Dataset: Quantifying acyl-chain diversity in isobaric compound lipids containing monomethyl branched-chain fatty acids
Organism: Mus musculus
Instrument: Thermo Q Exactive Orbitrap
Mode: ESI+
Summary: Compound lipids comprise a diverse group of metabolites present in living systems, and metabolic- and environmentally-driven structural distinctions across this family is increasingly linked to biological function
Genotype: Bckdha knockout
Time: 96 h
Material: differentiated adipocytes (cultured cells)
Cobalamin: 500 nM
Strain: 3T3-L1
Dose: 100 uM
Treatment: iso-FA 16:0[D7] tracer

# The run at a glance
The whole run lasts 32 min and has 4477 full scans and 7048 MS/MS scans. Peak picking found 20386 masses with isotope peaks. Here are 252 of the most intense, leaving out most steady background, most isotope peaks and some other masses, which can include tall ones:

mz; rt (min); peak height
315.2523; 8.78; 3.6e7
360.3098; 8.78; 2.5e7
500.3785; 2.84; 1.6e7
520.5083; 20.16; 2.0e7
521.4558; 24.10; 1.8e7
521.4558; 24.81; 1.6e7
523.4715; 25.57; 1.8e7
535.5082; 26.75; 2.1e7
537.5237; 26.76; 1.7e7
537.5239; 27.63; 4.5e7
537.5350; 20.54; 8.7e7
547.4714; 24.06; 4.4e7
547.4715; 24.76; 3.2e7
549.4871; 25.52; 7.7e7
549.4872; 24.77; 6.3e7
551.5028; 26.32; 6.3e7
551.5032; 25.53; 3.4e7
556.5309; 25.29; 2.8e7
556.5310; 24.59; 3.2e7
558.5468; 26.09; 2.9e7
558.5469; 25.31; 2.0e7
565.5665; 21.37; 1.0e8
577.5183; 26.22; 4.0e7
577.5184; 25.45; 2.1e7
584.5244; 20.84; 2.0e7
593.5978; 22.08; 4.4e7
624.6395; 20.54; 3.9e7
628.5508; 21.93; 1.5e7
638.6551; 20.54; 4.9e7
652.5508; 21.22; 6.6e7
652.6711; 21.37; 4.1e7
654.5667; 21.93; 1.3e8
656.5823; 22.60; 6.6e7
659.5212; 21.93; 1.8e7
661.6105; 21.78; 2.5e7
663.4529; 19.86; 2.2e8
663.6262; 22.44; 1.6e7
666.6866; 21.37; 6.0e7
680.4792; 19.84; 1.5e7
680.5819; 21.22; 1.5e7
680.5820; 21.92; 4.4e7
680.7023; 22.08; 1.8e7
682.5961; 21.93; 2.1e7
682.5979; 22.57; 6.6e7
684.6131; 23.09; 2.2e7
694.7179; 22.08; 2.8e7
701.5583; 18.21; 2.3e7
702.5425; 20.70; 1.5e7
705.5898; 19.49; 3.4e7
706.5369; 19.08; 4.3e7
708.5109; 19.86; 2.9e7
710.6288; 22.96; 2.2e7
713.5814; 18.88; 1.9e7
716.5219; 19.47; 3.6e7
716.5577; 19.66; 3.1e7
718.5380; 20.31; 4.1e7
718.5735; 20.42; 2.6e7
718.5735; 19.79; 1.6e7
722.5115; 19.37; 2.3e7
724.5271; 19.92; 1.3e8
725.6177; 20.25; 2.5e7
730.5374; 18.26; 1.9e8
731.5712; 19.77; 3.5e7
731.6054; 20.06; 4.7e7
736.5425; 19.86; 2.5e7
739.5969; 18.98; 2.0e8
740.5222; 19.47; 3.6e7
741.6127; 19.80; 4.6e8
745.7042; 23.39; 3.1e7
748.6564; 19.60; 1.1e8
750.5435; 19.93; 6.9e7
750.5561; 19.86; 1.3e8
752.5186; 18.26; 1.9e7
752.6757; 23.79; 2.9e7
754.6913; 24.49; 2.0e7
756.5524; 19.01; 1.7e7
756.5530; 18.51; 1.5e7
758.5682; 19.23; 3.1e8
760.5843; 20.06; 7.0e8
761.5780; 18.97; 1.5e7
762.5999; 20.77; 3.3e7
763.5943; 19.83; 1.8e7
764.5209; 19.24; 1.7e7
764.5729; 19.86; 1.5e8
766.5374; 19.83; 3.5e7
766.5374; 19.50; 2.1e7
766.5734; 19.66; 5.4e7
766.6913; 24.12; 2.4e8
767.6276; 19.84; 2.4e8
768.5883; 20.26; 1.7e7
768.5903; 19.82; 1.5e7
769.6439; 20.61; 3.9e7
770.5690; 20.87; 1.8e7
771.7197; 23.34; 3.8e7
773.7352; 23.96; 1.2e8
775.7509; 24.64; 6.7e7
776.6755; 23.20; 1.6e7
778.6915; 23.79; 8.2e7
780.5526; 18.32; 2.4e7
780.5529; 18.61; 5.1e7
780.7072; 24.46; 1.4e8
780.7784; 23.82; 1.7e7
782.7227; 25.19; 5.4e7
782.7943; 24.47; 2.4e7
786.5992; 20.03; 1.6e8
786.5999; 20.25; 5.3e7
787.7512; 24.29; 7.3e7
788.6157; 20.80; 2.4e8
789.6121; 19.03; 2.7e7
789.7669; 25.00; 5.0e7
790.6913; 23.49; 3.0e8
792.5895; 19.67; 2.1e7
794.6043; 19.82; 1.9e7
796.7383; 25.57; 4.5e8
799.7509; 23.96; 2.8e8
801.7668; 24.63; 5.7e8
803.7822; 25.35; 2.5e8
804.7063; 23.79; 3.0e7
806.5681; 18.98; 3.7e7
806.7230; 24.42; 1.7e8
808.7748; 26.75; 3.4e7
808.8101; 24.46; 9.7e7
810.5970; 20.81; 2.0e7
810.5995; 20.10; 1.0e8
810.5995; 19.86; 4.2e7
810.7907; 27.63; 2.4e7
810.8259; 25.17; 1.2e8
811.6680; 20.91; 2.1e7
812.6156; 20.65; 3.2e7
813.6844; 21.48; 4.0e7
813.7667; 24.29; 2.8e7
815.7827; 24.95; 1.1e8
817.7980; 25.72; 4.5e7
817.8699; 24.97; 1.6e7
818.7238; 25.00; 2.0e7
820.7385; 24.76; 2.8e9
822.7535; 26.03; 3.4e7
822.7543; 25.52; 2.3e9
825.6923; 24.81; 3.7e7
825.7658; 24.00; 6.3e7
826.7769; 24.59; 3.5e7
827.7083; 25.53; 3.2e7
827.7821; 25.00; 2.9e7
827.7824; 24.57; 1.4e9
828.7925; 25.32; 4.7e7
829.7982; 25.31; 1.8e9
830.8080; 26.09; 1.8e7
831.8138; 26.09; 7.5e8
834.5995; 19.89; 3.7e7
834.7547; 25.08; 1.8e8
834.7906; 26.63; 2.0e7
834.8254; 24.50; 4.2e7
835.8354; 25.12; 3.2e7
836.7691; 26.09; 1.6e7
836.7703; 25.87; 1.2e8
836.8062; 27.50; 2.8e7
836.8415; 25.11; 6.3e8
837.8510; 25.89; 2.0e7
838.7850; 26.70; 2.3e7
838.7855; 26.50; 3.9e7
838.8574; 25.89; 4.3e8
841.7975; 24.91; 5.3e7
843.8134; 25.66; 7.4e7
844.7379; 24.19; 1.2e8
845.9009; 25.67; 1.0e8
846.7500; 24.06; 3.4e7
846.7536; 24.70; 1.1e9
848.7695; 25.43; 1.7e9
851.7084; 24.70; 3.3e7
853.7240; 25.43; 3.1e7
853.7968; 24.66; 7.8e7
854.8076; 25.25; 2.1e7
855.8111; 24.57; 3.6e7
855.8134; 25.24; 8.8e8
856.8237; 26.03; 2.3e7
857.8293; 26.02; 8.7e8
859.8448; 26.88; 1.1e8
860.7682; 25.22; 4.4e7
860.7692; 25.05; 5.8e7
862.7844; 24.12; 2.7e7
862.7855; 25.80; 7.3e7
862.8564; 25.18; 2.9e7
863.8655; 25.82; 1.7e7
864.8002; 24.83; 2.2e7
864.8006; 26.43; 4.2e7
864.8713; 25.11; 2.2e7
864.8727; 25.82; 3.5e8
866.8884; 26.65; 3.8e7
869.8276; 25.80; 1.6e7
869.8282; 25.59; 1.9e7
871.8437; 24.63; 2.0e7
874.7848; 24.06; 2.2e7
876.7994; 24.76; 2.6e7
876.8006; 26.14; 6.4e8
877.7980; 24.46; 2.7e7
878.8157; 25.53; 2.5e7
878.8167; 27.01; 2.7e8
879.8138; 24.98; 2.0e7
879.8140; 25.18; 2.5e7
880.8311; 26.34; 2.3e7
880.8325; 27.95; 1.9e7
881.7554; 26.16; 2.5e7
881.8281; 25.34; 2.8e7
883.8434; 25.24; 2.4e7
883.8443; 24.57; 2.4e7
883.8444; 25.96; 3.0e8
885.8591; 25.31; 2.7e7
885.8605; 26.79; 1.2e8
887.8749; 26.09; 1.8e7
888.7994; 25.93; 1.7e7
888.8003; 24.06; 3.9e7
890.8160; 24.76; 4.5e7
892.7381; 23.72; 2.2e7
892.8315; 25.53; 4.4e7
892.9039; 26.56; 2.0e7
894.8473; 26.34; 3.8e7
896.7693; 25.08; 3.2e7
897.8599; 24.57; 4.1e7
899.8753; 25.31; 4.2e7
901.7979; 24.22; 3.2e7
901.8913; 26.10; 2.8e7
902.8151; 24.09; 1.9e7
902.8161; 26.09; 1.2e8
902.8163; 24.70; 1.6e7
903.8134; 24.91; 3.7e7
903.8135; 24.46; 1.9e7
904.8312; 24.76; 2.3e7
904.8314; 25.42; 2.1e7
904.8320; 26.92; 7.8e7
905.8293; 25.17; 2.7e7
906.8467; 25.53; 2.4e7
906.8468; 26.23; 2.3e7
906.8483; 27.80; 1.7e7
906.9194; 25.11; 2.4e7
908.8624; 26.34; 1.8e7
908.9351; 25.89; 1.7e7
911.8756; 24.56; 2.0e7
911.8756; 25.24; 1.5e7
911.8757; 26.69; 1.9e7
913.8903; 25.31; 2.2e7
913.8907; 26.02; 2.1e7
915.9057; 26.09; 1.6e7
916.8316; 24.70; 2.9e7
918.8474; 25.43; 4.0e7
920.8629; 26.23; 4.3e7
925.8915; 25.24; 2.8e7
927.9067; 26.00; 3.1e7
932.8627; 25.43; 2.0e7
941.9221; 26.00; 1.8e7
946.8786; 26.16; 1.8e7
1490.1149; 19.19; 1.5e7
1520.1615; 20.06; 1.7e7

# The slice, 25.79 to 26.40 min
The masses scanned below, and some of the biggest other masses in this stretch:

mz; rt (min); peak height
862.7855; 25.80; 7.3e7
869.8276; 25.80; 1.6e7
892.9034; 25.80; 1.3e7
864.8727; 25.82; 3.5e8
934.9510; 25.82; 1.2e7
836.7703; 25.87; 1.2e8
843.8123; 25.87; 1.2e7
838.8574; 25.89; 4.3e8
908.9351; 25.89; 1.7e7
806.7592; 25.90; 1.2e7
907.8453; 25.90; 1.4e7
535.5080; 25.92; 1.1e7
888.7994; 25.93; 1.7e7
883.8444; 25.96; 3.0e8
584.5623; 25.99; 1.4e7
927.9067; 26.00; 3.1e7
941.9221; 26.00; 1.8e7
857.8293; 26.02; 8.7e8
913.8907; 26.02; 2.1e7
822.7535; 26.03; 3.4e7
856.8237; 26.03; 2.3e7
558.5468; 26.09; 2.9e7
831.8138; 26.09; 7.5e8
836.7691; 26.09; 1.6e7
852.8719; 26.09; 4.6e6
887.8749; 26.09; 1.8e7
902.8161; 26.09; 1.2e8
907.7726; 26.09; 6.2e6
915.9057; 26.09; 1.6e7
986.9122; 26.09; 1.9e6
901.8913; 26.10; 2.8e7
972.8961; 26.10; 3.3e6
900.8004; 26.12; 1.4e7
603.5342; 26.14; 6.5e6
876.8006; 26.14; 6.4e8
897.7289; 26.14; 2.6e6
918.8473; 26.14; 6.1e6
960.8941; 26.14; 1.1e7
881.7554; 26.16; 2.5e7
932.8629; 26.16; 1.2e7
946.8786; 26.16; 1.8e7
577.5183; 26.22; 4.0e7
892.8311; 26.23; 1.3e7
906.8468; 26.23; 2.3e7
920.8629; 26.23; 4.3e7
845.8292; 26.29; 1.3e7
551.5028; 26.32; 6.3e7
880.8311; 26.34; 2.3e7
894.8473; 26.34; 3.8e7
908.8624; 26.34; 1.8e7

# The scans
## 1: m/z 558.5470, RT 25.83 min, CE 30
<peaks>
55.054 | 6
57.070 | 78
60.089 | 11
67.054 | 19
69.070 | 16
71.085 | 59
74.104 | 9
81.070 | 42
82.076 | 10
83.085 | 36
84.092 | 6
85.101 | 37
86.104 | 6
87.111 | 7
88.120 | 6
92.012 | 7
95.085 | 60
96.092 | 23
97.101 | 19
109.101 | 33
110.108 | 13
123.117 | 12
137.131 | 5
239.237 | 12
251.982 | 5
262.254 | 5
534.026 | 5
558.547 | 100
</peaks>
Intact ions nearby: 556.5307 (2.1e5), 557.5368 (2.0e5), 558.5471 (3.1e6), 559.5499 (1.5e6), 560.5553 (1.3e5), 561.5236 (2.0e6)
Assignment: Formula candidates: C34H72NO4+, score 0.23. Fragments with one fitting formula: 123.117 C9H15+, 109.101 C8H13+, 97.101 C7H13+, 95.085 C7H11+, 85.101 C6H13+, 83.085 C6H11+, 81.070 C6H9+, 71.085 C5H11+, 69.070 C5H9+, 67.054 C5H7+, 57.070 C4H9+, 55.054 C4H7+.

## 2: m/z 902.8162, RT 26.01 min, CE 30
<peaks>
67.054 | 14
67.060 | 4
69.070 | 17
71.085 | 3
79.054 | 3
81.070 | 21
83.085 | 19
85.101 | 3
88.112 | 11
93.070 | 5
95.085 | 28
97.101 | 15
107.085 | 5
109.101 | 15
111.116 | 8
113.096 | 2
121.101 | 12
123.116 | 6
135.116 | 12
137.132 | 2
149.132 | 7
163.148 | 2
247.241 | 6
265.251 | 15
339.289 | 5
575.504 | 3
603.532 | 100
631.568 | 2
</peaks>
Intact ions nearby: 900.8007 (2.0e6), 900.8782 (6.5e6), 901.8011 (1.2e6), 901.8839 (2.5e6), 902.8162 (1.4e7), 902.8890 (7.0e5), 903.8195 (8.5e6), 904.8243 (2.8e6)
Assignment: Ion formula C57H108NO6+; adduct and structure open. Class: Glycerolipids.
Assigned peaks: 67.054 C5H7+ | 69.070 C5H9+ | 81.070 C6H9+ | 83.085 C6H11+ | 93.070 C7H9+ | 95.085 C7H11+ | 97.101 C7H13+ | 107.085 C8H11+ | 109.101 C8H13+ | 111.116 C8H15+ | 121.101 C9H13+ | 123.116 C9H15+ | 135.116 C10H15+ | 149.132 C11H17+ | 247.241 C18H31+ | 265.251 C18H33O+ | 339.289 C21H39O3+ | 603.532 C39H71O4+

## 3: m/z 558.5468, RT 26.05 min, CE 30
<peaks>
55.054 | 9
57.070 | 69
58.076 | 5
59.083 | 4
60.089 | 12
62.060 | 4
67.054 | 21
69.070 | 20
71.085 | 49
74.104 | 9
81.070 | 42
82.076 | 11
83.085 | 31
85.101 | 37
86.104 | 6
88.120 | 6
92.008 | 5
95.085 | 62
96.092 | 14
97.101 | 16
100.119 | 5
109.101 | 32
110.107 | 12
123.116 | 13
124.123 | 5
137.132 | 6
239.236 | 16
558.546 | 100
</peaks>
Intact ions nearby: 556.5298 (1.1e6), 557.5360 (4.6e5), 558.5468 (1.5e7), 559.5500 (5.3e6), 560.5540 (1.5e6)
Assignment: Formula candidates: C34H72NO4+, score 0.34. Fragments with one fitting formula: 137.132 C10H17+, 123.116 C9H15+, 109.101 C8H13+, 97.101 C7H13+, 95.085 C7H11+, 85.101 C6H13+, 83.085 C6H11+, 81.070 C6H9+, 71.085 C5H11+, 69.070 C5H9+, 67.054 C5H7+, 62.060 C2H8NO+, 57.070 C4H9+, 55.054 C4H7+.

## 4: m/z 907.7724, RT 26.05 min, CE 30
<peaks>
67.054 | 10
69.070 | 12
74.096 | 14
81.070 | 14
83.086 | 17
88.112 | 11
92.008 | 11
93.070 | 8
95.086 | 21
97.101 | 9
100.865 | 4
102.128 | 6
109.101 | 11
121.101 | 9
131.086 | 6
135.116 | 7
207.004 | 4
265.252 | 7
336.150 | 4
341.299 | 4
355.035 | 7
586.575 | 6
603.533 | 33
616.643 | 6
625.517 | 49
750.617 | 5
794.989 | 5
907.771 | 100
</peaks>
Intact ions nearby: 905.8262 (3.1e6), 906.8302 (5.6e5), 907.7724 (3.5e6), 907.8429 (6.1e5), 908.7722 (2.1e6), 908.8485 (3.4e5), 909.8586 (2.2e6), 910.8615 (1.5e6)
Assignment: C57H104NaO6+; most likely C57H104O6 as [M+Na]+. No structure assigned. Class: Glycerolipids.
Assigned peaks: 67.054 C5H7+ | 69.070 C5H9+ | 81.070 C6H9+ | 83.086 C6H11+ | 93.070 C7H9+ | 95.086 C7H11+ | 97.101 C7H13+ | 109.101 C8H13+ | 121.101 C9H13+ | 131.086 C10H11+ | 135.116 C10H15+ | 265.252 C18H33O+ | 907.771 C57H104NaO6+ (precursor)

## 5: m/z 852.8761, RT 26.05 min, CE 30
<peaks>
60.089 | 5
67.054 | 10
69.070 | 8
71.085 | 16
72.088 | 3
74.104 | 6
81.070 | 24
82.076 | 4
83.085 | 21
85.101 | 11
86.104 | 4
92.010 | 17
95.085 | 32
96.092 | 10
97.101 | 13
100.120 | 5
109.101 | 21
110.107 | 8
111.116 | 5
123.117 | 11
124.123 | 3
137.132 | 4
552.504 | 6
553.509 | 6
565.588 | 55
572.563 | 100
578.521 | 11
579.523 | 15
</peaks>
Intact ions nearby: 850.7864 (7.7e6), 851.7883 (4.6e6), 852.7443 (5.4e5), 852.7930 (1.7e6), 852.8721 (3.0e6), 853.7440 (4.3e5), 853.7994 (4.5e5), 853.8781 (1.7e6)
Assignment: Fragments with one fitting formula: 123.117 C9H15+, 111.116 C8H15+, 109.101 C8H13+, 97.101 C7H13+, 95.085 C7H11+, 85.101 C6H13+, 83.085 C6H11+, 81.070 C6H9+, 71.085 C5H11+, 69.070 C5H9+, 67.054 C5H7+.

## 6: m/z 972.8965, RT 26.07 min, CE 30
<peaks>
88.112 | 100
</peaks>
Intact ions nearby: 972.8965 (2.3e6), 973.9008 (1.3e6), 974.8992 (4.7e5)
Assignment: Ion formula probably C62H118NO6+.

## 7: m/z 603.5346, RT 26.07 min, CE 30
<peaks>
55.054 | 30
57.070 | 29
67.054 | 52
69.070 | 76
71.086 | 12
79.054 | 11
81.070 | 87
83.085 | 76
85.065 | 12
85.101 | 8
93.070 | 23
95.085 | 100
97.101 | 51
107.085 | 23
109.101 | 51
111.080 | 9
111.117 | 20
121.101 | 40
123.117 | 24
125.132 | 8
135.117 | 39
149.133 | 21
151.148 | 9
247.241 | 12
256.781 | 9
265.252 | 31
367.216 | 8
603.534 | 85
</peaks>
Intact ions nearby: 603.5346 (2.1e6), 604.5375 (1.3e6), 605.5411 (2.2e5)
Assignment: Ion formula C39H71O4+; adduct and structure open.
Assigned peaks: 55.054 C4H7+ | 57.070 C4H9+ | 67.054 C5H7+ | 69.070 C5H9+ | 71.086 C5H11+ | 79.054 C6H7+ | 81.070 C6H9+ | 83.085 C6H11+ | 85.065 C5H9O+ | 85.101 C6H13+ | 93.070 C7H9+ | 95.085 C7H11+ | 97.101 C7H13+ | 107.085 C8H11+ | 109.101 C8H13+ | 111.080 C7H11O+ | 111.117 C8H15+ | 121.101 C9H13+ | 123.117 C9H15+ | 125.132 C9H17+ | 135.117 C10H15+ | 149.133 C11H17+ | 151.148 C11H19+ | 247.241 C18H31+ | 265.252 C18H33O+ | 603.534 C39H71O4+ (precursor)

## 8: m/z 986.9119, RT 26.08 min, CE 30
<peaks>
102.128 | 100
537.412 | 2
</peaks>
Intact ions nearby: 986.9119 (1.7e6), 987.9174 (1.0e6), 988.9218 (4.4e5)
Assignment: Ion formula probably C63H120NO6+.

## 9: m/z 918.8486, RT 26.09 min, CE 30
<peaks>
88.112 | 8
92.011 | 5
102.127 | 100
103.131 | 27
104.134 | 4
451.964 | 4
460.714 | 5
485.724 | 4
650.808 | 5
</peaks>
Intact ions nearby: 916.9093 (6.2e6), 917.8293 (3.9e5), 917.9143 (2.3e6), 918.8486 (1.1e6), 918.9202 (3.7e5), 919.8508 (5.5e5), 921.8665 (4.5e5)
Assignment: Ion formula probably C58H112NO6+. This scan alone may not settle the call.

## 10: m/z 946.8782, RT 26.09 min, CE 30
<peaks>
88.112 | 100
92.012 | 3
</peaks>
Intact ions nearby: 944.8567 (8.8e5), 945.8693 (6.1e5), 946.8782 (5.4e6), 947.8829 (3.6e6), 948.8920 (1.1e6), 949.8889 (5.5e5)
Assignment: Ion formula probably C60H116NO6+.

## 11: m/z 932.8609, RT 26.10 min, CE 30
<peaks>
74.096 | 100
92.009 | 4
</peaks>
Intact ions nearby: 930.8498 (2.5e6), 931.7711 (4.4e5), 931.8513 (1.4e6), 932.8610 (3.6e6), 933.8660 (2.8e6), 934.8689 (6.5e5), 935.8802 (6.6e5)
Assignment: Ion formula C59H114NO6+; adduct and structure open. Class: Glycerolipids.

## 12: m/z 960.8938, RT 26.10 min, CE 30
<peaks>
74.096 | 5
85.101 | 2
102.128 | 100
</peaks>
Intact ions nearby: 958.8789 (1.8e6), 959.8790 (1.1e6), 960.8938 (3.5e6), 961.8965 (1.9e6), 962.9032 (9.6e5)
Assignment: Ion formula probably C61H118NO6+.

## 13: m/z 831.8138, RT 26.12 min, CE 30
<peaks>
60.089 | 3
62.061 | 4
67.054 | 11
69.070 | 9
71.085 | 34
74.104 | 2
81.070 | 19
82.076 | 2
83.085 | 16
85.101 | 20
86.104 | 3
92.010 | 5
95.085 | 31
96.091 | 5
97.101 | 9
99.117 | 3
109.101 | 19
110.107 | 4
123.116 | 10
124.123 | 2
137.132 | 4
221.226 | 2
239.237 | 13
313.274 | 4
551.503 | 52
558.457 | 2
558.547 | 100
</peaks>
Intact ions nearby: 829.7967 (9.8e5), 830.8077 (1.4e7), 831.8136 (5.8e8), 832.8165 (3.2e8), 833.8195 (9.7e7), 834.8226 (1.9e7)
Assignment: Fragments with one fitting formula: 123.116 C9H15+, 109.101 C8H13+, 97.101 C7H13+, 95.085 C7H11+, 85.101 C6H13+, 83.085 C6H11+, 81.070 C6H9+, 71.085 C5H11+, 69.070 C5H9+, 67.054 C5H7+.

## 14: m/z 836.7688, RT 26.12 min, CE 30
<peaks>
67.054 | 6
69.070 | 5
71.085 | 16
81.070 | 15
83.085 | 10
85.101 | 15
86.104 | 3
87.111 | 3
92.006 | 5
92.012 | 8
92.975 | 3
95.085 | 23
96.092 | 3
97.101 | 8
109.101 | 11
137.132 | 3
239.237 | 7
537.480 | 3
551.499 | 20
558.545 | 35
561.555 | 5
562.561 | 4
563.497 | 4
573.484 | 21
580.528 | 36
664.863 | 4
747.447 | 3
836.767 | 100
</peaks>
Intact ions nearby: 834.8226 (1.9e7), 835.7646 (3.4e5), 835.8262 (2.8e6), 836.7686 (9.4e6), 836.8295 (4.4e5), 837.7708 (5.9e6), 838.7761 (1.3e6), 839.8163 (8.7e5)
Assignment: Ion formula C52H102NO6+; adduct and structure open.
Assigned peaks: 67.054 C5H7+ | 69.070 C5H9+ | 71.085 C5H11+ | 81.070 C6H9+ | 83.085 C6H11+ | 85.101 C6H13+ | 95.085 C7H11+ | 97.101 C7H13+ | 109.101 C8H13+ | 137.132 C10H17+ | 239.237 C16H31O+ | 558.545 C34H72NO4+ | 580.528 C36H70NO4+ | 836.767 C52H102NO6+ (precursor)

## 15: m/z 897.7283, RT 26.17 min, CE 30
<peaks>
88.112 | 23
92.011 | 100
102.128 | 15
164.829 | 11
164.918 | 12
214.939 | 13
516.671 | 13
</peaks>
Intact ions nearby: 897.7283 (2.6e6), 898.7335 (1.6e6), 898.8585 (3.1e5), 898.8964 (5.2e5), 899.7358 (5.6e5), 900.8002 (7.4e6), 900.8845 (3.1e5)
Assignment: Ion formula probably C55H102KO6+.

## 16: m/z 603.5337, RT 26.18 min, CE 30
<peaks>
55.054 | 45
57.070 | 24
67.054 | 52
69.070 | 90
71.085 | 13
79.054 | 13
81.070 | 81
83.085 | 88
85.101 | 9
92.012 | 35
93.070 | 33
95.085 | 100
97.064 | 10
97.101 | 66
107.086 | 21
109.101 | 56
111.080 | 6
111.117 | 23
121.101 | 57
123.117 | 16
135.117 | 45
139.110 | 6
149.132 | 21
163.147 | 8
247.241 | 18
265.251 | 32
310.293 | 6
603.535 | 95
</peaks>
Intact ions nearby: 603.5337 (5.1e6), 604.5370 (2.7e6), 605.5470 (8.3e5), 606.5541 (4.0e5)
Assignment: Ion formula C39H71O4+; adduct and structure open. Class: Glycerolipids.
Assigned peaks: 55.054 C4H7+ | 57.070 C4H9+ | 67.054 C5H7+ | 69.070 C5H9+ | 71.085 C5H11+ | 79.054 C6H7+ | 81.070 C6H9+ | 83.085 C6H11+ | 85.101 C6H13+ | 93.070 C7H9+ | 95.085 C7H11+ | 97.064 C6H9O+ | 97.101 C7H13+ | 107.086 C8H11+ | 109.101 C8H13+ | 111.080 C7H11O+ | 111.117 C8H15+ | 121.101 C9H13+ | 123.117 C9H15+ | 135.117 C10H15+ | 139.110 C9H15O+ | 149.132 C11H17+ | 163.147 C12H19+ | 247.241 C18H31+ | 265.251 C18H33O+ | 603.535 C39H71O4+ (precursor)

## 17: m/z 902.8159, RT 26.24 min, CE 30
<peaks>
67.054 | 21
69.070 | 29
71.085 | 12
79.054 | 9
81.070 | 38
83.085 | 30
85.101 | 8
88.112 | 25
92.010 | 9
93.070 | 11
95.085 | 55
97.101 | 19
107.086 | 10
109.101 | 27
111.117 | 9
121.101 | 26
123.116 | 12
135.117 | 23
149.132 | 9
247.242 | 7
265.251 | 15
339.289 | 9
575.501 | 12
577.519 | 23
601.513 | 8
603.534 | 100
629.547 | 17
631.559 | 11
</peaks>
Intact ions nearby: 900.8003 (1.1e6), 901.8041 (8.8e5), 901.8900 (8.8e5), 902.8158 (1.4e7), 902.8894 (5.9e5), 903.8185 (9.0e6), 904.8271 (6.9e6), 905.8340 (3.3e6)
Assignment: Comes out with scan 4, and the two masses fit one molecule, C57H104O6, as [M+Na]+ there and [M+NH4]+ here. The ion is then C57H108NO6+.
Assigned peaks: 67.054 C5H7+ | 69.070 C5H9+ | 71.085 C5H11+ | 79.054 C6H7+ | 81.070 C6H9+ | 83.085 C6H11+ | 85.101 C6H13+ | 93.070 C7H9+ | 95.085 C7H11+ | 97.101 C7H13+ | 107.086 C8H11+ | 109.101 C8H13+ | 111.117 C8H15+ | 121.101 C9H13+ | 123.116 C9H15+ | 135.117 C10H15+ | 149.132 C11H17+ | 247.242 C18H31+ | 265.251 C18H33O+ | 339.289 C21H39O3+ | 575.501 C37H67O4+ | 577.519 C37H69O4+ | 603.534 C39H71O4+ | 629.547 C41H73O4+

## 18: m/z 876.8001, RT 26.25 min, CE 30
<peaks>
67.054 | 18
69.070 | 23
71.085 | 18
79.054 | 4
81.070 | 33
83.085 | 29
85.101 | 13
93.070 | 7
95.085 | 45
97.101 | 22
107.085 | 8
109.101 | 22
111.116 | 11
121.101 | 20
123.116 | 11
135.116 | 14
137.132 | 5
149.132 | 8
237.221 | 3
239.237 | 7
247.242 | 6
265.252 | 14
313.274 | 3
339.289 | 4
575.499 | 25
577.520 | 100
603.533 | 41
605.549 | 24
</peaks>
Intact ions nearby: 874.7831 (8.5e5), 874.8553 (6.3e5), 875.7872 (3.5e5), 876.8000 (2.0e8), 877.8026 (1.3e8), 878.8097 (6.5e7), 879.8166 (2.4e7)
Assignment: Elutes with scan 15, and together they fit one molecule, C55H102O6, as [M+K]+ there and [M+NH4]+ here. [M+NH4]+ of TG 52:2, C55H102O6 (rule-based lipid annotation). Only the total of carbons and double bonds is known.
Assigned peaks: 67.054 C5H7+ | 69.070 C5H9+ | 71.085 C5H11+ | 81.070 C6H9+ | 83.085 C6H11+ | 85.101 C6H13+ | 93.070 C7H9+ | 95.085 C7H11+ | 97.101 C7H13+ | 107.085 C8H11+ | 109.101 C8H13+ | 111.116 C8H15+ | 121.101 C9H13+ | 123.116 C9H15+ | 135.116 C10H15+ | 137.132 C10H17+ | 149.132 C11H17+ | 239.237 C16H31O+ | 247.242 C18H31+ | 265.252 C18H33O+ | 577.520 C37H69O4+ | 603.533 C39H71O4+ | 605.549 C39H73O4+

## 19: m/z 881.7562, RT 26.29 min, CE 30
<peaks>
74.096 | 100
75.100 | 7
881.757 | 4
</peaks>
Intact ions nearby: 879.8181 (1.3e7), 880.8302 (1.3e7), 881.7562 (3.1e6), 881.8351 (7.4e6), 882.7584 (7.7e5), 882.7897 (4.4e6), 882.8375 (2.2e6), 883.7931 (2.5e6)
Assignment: Elutes with scan 18, and together they fit one molecule, C55H102O6, as [M+NH4]+ there and [M+Na]+ here. That would make the ion C55H102NaO6+.

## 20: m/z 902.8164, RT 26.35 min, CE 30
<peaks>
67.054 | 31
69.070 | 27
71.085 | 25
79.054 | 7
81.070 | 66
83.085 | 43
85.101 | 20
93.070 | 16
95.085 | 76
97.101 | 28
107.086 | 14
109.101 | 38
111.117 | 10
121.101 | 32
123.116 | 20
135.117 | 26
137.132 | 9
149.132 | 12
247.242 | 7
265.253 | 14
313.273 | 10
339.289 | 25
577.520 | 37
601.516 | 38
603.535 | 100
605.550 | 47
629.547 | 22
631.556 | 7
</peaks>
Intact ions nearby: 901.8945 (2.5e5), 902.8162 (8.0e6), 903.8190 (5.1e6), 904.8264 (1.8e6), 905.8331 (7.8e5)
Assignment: This mass peaks at the same time as that of scan 4, and together they fit one molecule, C57H104O6, as [M+Na]+ there and [M+NH4]+ here. That would make the ion C57H108NO6+.
Assigned peaks: 67.054 C5H7+ | 69.070 C5H9+ | 71.085 C5H11+ | 79.054 C6H7+ | 81.070 C6H9+ | 83.085 C6H11+ | 85.101 C6H13+ | 93.070 C7H9+ | 95.085 C7H11+ | 97.101 C7H13+ | 107.086 C8H11+ | 109.101 C8H13+ | 111.117 C8H15+ | 121.101 C9H13+ | 123.116 C9H15+ | 135.117 C10H15+ | 137.132 C10H17+ | 149.132 C11H17+ | 247.242 C18H31+ | 265.253 C18H33O+ | 313.273 C19H37O3+ | 339.289 C21H39O3+ | 577.520 C37H69O4+ | 601.516 C39H69O4+ | 603.535 C39H71O4+ | 605.550 C39H73O4+ | 629.547 C41H73O4+

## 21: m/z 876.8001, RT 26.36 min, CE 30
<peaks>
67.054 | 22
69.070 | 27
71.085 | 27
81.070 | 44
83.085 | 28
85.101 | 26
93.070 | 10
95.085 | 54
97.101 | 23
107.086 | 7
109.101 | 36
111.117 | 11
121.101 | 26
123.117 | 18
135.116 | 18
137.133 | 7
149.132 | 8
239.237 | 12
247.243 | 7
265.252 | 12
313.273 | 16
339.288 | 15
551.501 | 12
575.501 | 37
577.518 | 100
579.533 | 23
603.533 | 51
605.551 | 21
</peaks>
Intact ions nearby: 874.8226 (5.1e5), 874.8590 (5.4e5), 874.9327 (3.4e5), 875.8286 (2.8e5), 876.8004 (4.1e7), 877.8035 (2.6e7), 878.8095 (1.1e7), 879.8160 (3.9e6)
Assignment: Appears at about the same time as scan 15, and together they fit one molecule, C55H102O6, as [M+K]+ there and [M+NH4]+ here. triacylglycerol; TG 52:2; C55H102O6; [M+NH4]+.
Assigned peaks: 67.054 C5H7+ | 69.070 C5H9+ | 71.085 C5H11+ | 81.070 C6H9+ | 83.085 C6H11+ | 85.101 C6H13+ | 93.070 C7H9+ | 95.085 C7H11+ | 97.101 C7H13+ | 107.086 C8H11+ | 109.101 C8H13+ | 111.117 C8H15+ | 121.101 C9H13+ | 123.117 C9H15+ | 135.116 C10H15+ | 137.133 C10H17+ | 149.132 C11H17+ | 239.237 C16H31O+ | 265.252 C18H33O+ | 313.273 C19H37O3+ | 339.288 C21H39O3+ | 551.501 C35H67O4+ | 575.501 C37H67O4+ | 577.518 C37H69O4+ | 579.533 C37H71O4+ | 603.533 C39H71O4+ | 605.551 C39H73O4+

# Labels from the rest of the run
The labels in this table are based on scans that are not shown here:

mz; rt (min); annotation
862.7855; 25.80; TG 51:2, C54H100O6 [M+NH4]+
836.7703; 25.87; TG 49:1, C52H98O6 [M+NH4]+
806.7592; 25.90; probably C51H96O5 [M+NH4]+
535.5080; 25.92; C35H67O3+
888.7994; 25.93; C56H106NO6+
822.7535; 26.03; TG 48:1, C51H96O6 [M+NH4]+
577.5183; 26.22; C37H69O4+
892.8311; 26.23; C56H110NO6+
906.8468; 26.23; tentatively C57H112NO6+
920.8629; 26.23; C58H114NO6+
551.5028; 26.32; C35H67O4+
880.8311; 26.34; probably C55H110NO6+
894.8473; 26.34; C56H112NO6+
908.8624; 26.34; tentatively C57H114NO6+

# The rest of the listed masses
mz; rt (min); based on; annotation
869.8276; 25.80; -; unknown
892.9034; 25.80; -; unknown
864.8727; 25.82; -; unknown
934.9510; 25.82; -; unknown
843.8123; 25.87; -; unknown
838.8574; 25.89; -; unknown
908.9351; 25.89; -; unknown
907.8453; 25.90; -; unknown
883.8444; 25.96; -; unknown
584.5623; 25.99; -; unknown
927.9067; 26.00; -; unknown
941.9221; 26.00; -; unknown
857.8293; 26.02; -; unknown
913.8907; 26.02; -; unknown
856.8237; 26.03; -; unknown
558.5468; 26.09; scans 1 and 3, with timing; probably an in-source fragment of the molecule that gives 836.7691 (C52H102NO6+)
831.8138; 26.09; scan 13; unknown
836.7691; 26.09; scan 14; C52H102NO6+
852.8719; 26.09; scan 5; unknown
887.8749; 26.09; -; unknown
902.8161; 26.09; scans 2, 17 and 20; probably C57H104O6 [M+NH4]+
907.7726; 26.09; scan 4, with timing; probably [M+Na]+ of the molecule that gives 902.8161 (C57H104O6)
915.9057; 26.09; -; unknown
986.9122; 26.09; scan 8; tentatively C63H120NO6+
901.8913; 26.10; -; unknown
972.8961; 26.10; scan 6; tentatively C62H118NO6+
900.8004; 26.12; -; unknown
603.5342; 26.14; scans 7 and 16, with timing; C39H71O4+, probably an in-source fragment of the molecule that gives 876.8006 (TG 52:2)
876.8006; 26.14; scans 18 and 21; TG 52:2, C55H102O6 [M+NH4]+
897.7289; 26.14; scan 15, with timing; probably [M+K]+ of the molecule that gives 876.8006 (TG 52:2)
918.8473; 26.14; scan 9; tentatively C58H112NO6+
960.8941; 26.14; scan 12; tentatively C61H118NO6+
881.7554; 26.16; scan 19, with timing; probably [M+Na]+ of the molecule that gives 876.8006 (TG 52:2)
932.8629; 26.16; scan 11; C59H114NO6+
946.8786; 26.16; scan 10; tentatively C60H116NO6+
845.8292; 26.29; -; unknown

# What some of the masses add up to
- At 26.09 min, 2 masses probably come from one molecule, C57H104O6: 902.8161 [M+NH4]+ and 907.7726 [M+Na]+.
- At 26.14 min, 4 masses probably come from one molecule, TG 52:2 (C55H102O6): 876.8006 [M+NH4]+, 881.7554 [M+Na]+, 897.7289 [M+K]+ and 603.5342 fragment.